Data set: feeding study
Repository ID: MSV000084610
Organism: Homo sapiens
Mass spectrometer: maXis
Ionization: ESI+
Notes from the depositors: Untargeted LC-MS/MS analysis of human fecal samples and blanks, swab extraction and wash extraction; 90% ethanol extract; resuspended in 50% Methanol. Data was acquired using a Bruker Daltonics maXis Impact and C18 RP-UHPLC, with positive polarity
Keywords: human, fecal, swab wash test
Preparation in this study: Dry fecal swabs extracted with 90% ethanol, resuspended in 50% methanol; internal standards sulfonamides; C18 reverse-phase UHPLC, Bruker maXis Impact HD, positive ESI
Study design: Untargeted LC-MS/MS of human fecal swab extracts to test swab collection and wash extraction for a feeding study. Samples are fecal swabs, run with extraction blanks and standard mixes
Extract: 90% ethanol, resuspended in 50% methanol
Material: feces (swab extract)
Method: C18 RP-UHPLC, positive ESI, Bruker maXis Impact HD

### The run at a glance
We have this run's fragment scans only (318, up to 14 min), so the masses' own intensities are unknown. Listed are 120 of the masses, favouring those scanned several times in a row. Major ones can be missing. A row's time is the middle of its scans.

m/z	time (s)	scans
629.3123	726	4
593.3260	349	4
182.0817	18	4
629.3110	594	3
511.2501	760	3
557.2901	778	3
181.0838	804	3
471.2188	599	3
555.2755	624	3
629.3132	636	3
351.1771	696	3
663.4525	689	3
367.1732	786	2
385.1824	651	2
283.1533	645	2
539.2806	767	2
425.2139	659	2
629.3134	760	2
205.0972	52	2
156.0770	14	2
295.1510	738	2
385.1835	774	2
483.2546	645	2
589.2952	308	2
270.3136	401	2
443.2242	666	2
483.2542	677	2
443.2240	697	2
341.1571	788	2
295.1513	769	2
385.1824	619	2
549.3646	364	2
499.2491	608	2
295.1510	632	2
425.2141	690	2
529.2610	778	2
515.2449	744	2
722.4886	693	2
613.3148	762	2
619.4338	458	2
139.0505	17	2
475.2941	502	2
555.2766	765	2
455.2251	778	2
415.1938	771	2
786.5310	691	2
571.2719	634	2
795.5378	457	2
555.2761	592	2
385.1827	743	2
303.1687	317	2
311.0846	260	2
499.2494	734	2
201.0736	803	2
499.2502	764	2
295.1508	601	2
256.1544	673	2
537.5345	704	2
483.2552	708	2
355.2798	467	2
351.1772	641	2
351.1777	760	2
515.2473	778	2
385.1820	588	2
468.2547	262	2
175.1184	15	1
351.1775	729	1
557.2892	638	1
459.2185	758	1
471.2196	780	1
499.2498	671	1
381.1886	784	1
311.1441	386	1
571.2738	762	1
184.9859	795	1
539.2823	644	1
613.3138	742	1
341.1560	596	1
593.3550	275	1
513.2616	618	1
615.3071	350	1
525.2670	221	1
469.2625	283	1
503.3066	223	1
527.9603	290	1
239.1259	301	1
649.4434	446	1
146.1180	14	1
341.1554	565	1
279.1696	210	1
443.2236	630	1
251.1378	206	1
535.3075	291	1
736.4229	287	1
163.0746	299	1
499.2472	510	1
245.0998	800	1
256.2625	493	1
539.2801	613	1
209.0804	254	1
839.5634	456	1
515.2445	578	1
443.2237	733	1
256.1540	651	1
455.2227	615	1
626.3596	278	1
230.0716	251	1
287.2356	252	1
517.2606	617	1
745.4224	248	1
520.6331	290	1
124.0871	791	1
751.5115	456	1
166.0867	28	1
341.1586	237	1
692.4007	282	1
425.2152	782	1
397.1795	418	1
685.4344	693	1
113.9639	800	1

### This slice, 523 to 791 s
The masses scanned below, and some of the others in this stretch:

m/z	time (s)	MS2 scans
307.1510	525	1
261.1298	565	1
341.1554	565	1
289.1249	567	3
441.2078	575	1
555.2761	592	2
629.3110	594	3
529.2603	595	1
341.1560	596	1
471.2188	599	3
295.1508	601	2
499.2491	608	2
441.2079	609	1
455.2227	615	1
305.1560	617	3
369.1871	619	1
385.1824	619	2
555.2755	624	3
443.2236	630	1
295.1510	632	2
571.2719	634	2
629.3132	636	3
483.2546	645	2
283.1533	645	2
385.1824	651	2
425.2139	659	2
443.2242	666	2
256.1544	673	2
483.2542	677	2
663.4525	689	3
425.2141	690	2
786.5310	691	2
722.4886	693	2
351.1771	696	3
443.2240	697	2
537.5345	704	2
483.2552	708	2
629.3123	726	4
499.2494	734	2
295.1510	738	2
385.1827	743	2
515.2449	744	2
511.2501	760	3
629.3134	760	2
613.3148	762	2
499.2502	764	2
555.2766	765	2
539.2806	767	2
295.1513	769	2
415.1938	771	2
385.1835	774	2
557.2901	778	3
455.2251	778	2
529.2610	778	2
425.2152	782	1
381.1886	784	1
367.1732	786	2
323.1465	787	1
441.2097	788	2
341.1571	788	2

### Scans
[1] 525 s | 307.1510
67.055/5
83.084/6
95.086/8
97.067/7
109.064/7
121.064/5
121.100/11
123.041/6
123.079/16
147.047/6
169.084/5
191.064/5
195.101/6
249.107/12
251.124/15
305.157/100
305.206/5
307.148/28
Small ions: 97.067 C6H9O+, 95.086 C7H11+, 67.055 C5H7+. No formula scored well. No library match.

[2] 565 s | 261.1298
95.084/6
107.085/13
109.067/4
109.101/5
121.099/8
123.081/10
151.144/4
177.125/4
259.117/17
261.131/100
Tentative formulas, best first: C10H22NaO6+, score 0.09. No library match.

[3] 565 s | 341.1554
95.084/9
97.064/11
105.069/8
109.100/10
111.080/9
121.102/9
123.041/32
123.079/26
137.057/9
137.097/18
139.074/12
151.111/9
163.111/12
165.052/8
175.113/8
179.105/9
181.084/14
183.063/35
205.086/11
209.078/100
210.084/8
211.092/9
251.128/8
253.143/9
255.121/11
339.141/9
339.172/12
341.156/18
Ion formula probably C15H26NaO7+. A better scan would help confirm this. Estimated probability 0.72.
Peak assignments: m/z 111.080 C7H11O+; m/z 121.102 C9H13+; m/z 137.097 C9H13O+; m/z 165.052 C7H10NaO3+; m/z 175.113 C12H15O+; m/z 179.105 C9H16NaO2+; m/z 211.092 C9H16NaO4+; m/z 341.156 precursor

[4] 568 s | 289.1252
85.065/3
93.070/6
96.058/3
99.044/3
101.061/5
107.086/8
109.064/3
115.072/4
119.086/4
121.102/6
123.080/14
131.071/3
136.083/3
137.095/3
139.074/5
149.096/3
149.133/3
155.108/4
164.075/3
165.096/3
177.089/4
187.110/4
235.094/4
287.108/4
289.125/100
Neutral losses: 3 H2O to 235.094, C6H12O6 to 109.064. Small ions: 121.102 C9H13+, 119.086 C9H11+, 107.086 C8H11+, 101.061 C5H9O2+. Tentative formulas, best first: C11H22NaO7+, score 0.15. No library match.

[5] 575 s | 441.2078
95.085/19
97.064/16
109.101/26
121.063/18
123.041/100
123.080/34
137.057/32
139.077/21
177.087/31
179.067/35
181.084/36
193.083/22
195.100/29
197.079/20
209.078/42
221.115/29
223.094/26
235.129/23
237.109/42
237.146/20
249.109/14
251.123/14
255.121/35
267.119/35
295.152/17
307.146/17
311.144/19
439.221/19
Likely formula C20H34O9 ([M+Na]+, ion C20H34NaO9+). A better scan would help confirm this. Estimated probability 0.78.
Peak assignments: m/z 95.085 C7H11+; m/z 109.101 C8H13+; m/z 121.063 C6H10NaO+; m/z 139.077 C8H11O2+; m/z 177.087 C9H14NaO2+; m/z 221.115 C11H18NaO3+; m/z 235.129 C12H20NaO3+; m/z 237.146 C12H22NaO3+; m/z 249.109 C12H18NaO4+

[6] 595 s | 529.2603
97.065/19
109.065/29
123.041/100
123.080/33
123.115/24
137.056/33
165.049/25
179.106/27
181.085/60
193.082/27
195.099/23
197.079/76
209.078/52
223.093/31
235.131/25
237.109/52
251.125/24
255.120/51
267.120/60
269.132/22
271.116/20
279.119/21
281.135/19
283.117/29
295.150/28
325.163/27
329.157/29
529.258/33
Tentative formulas, best first: C24H42NaO11+, score 0.11. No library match.

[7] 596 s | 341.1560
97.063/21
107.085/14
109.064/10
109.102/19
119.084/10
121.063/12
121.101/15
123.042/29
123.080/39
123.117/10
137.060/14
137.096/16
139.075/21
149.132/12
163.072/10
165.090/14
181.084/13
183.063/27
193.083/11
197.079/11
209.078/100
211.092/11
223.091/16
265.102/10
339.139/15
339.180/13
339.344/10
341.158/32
Likely formula C15H26O7 ([M+Na]+, ion C15H26NaO7+). A better scan would help confirm this. Estimated probability 0.85.
Peak assignments: m/z 107.085 C8H11+; m/z 109.102 C8H13+; m/z 121.063 C6H10NaO+; m/z 121.101 C9H13+; m/z 123.117 C9H15+; m/z 137.096 C9H13O+; m/z 163.072 C8H12NaO2+; m/z 341.158 precursor

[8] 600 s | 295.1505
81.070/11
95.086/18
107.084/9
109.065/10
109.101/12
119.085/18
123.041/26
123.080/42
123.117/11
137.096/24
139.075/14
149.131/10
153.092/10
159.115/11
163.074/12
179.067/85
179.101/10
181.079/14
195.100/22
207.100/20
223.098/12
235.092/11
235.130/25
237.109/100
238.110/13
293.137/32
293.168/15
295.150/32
Ion formula probably C14H24NaO5+. A better scan would help confirm this. Estimated probability 0.73.
Peak assignments: m/z 81.070 C6H9+; m/z 95.086 C7H11+; m/z 109.065 C7H9O+; m/z 109.101 C8H13+; m/z 123.117 C9H15+; m/z 137.096 C9H13O+; m/z 153.092 C9H13O2+; m/z 163.074 C8H12NaO2+; m/z 207.100 C10H16NaO3+ (C4H8O2 lost); m/z 235.092 C11H16NaO4+ (C3H8O lost); m/z 235.130 C12H20NaO3+ (C2H4O2 lost)

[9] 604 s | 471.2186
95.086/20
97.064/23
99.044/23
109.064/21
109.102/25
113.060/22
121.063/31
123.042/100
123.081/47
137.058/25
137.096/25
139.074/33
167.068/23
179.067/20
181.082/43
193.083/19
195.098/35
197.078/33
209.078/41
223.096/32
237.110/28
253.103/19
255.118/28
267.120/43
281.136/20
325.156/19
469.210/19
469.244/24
Small ions: 109.102 C8H13+. Tentative formulas, best first: C21H36NaO10+, score 0.09. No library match.

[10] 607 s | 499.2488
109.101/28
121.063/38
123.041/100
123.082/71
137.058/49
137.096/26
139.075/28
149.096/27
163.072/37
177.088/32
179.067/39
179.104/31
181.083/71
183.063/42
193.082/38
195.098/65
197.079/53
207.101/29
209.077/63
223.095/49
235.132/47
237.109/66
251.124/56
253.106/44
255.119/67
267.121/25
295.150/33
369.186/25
Ion formula probably C23H40NaO10+. Estimated probability 0.56.
Peak assignments: m/z 109.101 C8H13+; m/z 121.063 C6H10NaO+; m/z 149.096 C10H13O+; m/z 163.072 C8H12NaO2+; m/z 177.088 C9H14NaO2+; m/z 179.104 C9H16NaO2+; m/z 251.124 C12H20NaO4+; m/z 369.186 C17H30NaO7+

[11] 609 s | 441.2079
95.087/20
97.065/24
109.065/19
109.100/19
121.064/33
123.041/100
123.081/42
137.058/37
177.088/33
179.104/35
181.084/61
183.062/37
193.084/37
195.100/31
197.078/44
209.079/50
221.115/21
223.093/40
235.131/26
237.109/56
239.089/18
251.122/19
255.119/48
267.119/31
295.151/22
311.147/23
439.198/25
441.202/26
Likely formula C20H34O9 ([M+Na]+, ion C20H34NaO9+). A better scan would help confirm this. Estimated probability 0.75.
Peak assignments: m/z 95.087 C7H11+; m/z 97.065 C6H9O+; m/z 109.065 C7H9O+; m/z 177.088 C9H14NaO2+; m/z 179.104 C9H16NaO2+; m/z 221.115 C11H18NaO3+; m/z 239.089 C10H16NaO5+

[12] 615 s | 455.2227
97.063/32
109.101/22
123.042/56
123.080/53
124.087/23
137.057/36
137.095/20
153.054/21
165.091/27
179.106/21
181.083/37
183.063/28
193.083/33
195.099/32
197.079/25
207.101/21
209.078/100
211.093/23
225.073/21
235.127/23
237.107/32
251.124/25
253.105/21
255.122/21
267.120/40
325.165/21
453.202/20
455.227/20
Likely formula C21H36O9 ([M+Na]+, ion C21H36NaO9+). A better scan would help confirm this. Estimated probability 0.78.
Peak assignments: m/z 97.063 C4H10NaO+; m/z 109.101 C8H13+; m/z 153.054 C8H9O3+; m/z 165.091 C10H13O2+; m/z 211.093 C9H16NaO4+; m/z 251.124 C12H20NaO4+; m/z 455.227 precursor

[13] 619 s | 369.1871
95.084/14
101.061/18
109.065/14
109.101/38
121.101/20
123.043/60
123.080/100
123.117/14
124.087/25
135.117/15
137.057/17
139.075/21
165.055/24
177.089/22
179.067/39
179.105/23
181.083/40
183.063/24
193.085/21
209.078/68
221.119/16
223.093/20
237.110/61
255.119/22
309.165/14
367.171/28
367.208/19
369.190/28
Neutral losses: C2H4O2 to 309.165. Small ions: 135.117 C10H15+. No formula scored well. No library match.

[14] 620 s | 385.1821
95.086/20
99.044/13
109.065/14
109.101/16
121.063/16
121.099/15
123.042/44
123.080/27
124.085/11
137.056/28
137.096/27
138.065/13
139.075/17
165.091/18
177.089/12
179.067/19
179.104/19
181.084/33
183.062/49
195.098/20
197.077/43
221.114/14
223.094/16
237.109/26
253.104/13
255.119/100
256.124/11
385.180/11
Small ions: 95.086 C7H11+. Tentative formulas, best first: C17H30NaO8+, score 0.14. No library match.

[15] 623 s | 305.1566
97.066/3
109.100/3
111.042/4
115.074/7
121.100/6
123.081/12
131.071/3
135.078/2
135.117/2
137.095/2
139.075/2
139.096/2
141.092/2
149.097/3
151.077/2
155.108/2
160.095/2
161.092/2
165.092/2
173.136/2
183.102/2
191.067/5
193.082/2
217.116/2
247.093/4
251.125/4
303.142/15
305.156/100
Neutral losses: 3 H2O to 251.125. Tentative formulas, best first: C12H26NaO7+, score 0.11. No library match.

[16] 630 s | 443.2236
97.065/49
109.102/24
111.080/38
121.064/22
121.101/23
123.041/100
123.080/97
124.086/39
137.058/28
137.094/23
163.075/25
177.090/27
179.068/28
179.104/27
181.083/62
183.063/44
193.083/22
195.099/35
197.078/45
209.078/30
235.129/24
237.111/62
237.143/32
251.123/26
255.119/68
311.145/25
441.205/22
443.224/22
Ion formula probably C20H36NaO9+. A better scan would help confirm this. Estimated probability 0.71.
Peak assignments: m/z 97.065 C6H9O+; m/z 109.102 C8H13+; m/z 111.080 C7H11O+; m/z 137.094 C7H14NaO+; m/z 179.104 C9H16NaO2+; m/z 235.129 C12H20NaO3+; m/z 311.145 C14H24NaO6+; m/z 443.224 precursor

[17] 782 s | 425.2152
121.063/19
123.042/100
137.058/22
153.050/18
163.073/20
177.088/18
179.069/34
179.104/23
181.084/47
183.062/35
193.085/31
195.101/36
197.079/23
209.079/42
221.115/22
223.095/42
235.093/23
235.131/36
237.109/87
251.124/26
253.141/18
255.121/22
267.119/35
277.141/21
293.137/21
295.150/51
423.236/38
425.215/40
Likely formula C20H34O8 ([M+Na]+, ion C20H34NaO8+). Estimated probability 0.89.
Peak assignments: m/z 121.063 C6H10NaO+; m/z 163.073 C8H12NaO2+; m/z 177.088 C9H14NaO2+; m/z 179.104 C9H16NaO2+; m/z 221.115 C11H18NaO3+; m/z 235.093 C11H16NaO4+; m/z 251.124 C12H20NaO4+; m/z 277.141 C14H22NaO4+; m/z 293.137 C14H22NaO5+; m/z 425.215 precursor

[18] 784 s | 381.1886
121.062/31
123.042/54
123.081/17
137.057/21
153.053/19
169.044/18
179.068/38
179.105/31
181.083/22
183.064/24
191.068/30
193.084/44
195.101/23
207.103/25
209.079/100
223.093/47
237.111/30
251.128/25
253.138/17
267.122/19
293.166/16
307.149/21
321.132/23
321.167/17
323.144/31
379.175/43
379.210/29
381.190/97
Likely formula C18H30O7 ([M+Na]+, ion C18H30NaO7+). A better scan would help confirm this. Estimated probability 0.86.
Peak assignments: m/z 121.062 C6H10NaO+; m/z 153.053 C6H10NaO3+; m/z 179.105 C9H16NaO2+; m/z 191.068 C9H12NaO3+; m/z 207.103 C12H15O3+; m/z 321.132 C15H22NaO6+ (C3H8O lost); m/z 321.167 C16H26NaO5+ (C2H4O2 lost); m/z 323.144 C15H24NaO6+ (C3H6O lost); m/z 381.190 precursor

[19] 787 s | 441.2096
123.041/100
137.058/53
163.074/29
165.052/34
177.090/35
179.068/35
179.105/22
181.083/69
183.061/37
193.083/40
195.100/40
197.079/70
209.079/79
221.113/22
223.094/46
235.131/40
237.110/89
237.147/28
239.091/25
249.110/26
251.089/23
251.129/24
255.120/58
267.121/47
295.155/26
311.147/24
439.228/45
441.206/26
Tentative formulas, best first: C20H34NaO9+, score 0.11. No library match.

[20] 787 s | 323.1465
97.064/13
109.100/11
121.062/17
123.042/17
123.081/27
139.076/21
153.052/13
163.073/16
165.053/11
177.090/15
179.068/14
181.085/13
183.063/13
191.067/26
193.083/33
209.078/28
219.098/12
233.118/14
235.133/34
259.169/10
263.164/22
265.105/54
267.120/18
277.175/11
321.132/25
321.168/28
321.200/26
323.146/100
Ion formula probably C15H24NaO6+. This spectrum alone may not be enough to confirm it. Estimated probability 0.58.
Peak assignments: m/z 97.064 C6H9O+; m/z 121.062 C6H10NaO+; m/z 139.076 C8H11O2+; m/z 153.052 C6H10NaO3+; m/z 163.073 C8H12NaO2+; m/z 177.090 C9H14NaO2+; m/z 191.067 C9H12NaO3+; m/z 219.098 C11H16NaO3+; m/z 323.146 precursor

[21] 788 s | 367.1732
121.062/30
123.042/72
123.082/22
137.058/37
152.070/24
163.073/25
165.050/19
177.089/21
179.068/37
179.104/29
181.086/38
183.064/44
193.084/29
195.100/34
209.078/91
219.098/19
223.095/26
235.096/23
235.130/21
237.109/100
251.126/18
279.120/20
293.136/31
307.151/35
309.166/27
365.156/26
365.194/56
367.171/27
Ion formula probably C17H28NaO7+. This spectrum alone may not be enough to confirm it. Estimated probability 0.70.
Peak assignments: m/z 121.062 C6H10NaO+; m/z 163.073 C8H12NaO2+; m/z 177.089 C9H14NaO2+; m/z 179.104 C9H16NaO2+; m/z 219.098 C11H16NaO3+; m/z 235.096 C11H16NaO4+; m/z 235.130 C12H20NaO3+; m/z 251.126 C12H20NaO4+; m/z 279.120 C13H20NaO5+ (C4H8O2 lost); m/z 307.151 C15H24NaO5+ (C2H4O2 lost); m/z 309.166 C15H26NaO5+ (C2H2O2 lost); m/z 367.171 precursor

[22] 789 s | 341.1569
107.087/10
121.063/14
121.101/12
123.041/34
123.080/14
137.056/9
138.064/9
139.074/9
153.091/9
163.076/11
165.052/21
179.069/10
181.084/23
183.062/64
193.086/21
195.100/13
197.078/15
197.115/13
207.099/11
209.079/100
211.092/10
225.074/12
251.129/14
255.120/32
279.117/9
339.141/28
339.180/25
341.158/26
Ion formula probably C15H26NaO7+. This spectrum alone may not be enough to confirm it. Estimated probability 0.64.
Peak assignments: m/z 107.087 C8H11+; m/z 121.101 C9H13+; m/z 139.074 C6H12NaO2+; m/z 163.076 C10H11O2+; m/z 165.052 C7H10NaO3+; m/z 197.115 C9H18NaO3+; m/z 207.099 C10H16NaO3+; m/z 211.092 C9H16NaO4+; m/z 225.074 C9H14NaO5+; m/z 251.129 C14H19O4+; m/z 341.158 precursor

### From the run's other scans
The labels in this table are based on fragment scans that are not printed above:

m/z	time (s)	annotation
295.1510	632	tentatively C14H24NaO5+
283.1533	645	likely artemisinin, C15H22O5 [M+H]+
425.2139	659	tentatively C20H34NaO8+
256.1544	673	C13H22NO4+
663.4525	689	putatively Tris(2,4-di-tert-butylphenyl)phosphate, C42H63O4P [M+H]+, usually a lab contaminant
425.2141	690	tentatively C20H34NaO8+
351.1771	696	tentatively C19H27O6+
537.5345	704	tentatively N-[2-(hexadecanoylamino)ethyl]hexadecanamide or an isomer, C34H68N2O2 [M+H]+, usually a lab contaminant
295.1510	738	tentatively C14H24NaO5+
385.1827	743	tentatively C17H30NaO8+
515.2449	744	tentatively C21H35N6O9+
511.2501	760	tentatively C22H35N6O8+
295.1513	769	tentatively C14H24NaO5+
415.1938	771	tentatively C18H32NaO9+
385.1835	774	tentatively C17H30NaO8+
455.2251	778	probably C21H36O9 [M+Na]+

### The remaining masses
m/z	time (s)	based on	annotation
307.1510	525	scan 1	unlabelled
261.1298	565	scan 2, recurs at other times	unlabelled (perhaps background, or a peak's tail)
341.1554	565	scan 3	tentatively C15H26NaO7+
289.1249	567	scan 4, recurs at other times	unlabelled (perhaps background, or a peak's tail)
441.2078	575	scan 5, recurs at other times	probably C20H34O9 [M+Na]+ (perhaps background, or a peak's tail)
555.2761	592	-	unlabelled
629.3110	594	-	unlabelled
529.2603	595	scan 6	unlabelled
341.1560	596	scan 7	probably C15H26O7 [M+Na]+
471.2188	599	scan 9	unlabelled
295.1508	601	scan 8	tentatively C14H24NaO5+
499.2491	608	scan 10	tentatively C23H40NaO10+
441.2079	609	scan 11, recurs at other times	probably C20H34O9 [M+Na]+ (perhaps background, or a peak's tail)
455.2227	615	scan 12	probably C21H36O9 [M+Na]+
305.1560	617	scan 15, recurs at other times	unlabelled (perhaps background, or a peak's tail)
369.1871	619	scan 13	unlabelled
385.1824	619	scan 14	unlabelled
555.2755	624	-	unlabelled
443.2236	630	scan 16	tentatively C20H36NaO9+
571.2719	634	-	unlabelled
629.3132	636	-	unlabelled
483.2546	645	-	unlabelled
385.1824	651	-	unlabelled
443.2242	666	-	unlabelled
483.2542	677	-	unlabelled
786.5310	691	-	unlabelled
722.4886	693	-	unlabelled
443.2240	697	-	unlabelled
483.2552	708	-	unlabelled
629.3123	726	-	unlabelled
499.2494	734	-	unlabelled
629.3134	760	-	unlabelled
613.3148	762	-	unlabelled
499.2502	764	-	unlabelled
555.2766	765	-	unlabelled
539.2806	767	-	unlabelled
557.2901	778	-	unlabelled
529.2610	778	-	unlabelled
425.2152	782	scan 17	probably C20H34O8 [M+Na]+
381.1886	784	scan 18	probably C18H30O7 [M+Na]+
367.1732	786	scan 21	tentatively C17H28NaO7+
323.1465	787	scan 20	tentatively C15H24NaO6+
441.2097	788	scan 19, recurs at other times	unlabelled (perhaps background, or a peak's tail)
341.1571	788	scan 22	tentatively C15H26NaO7+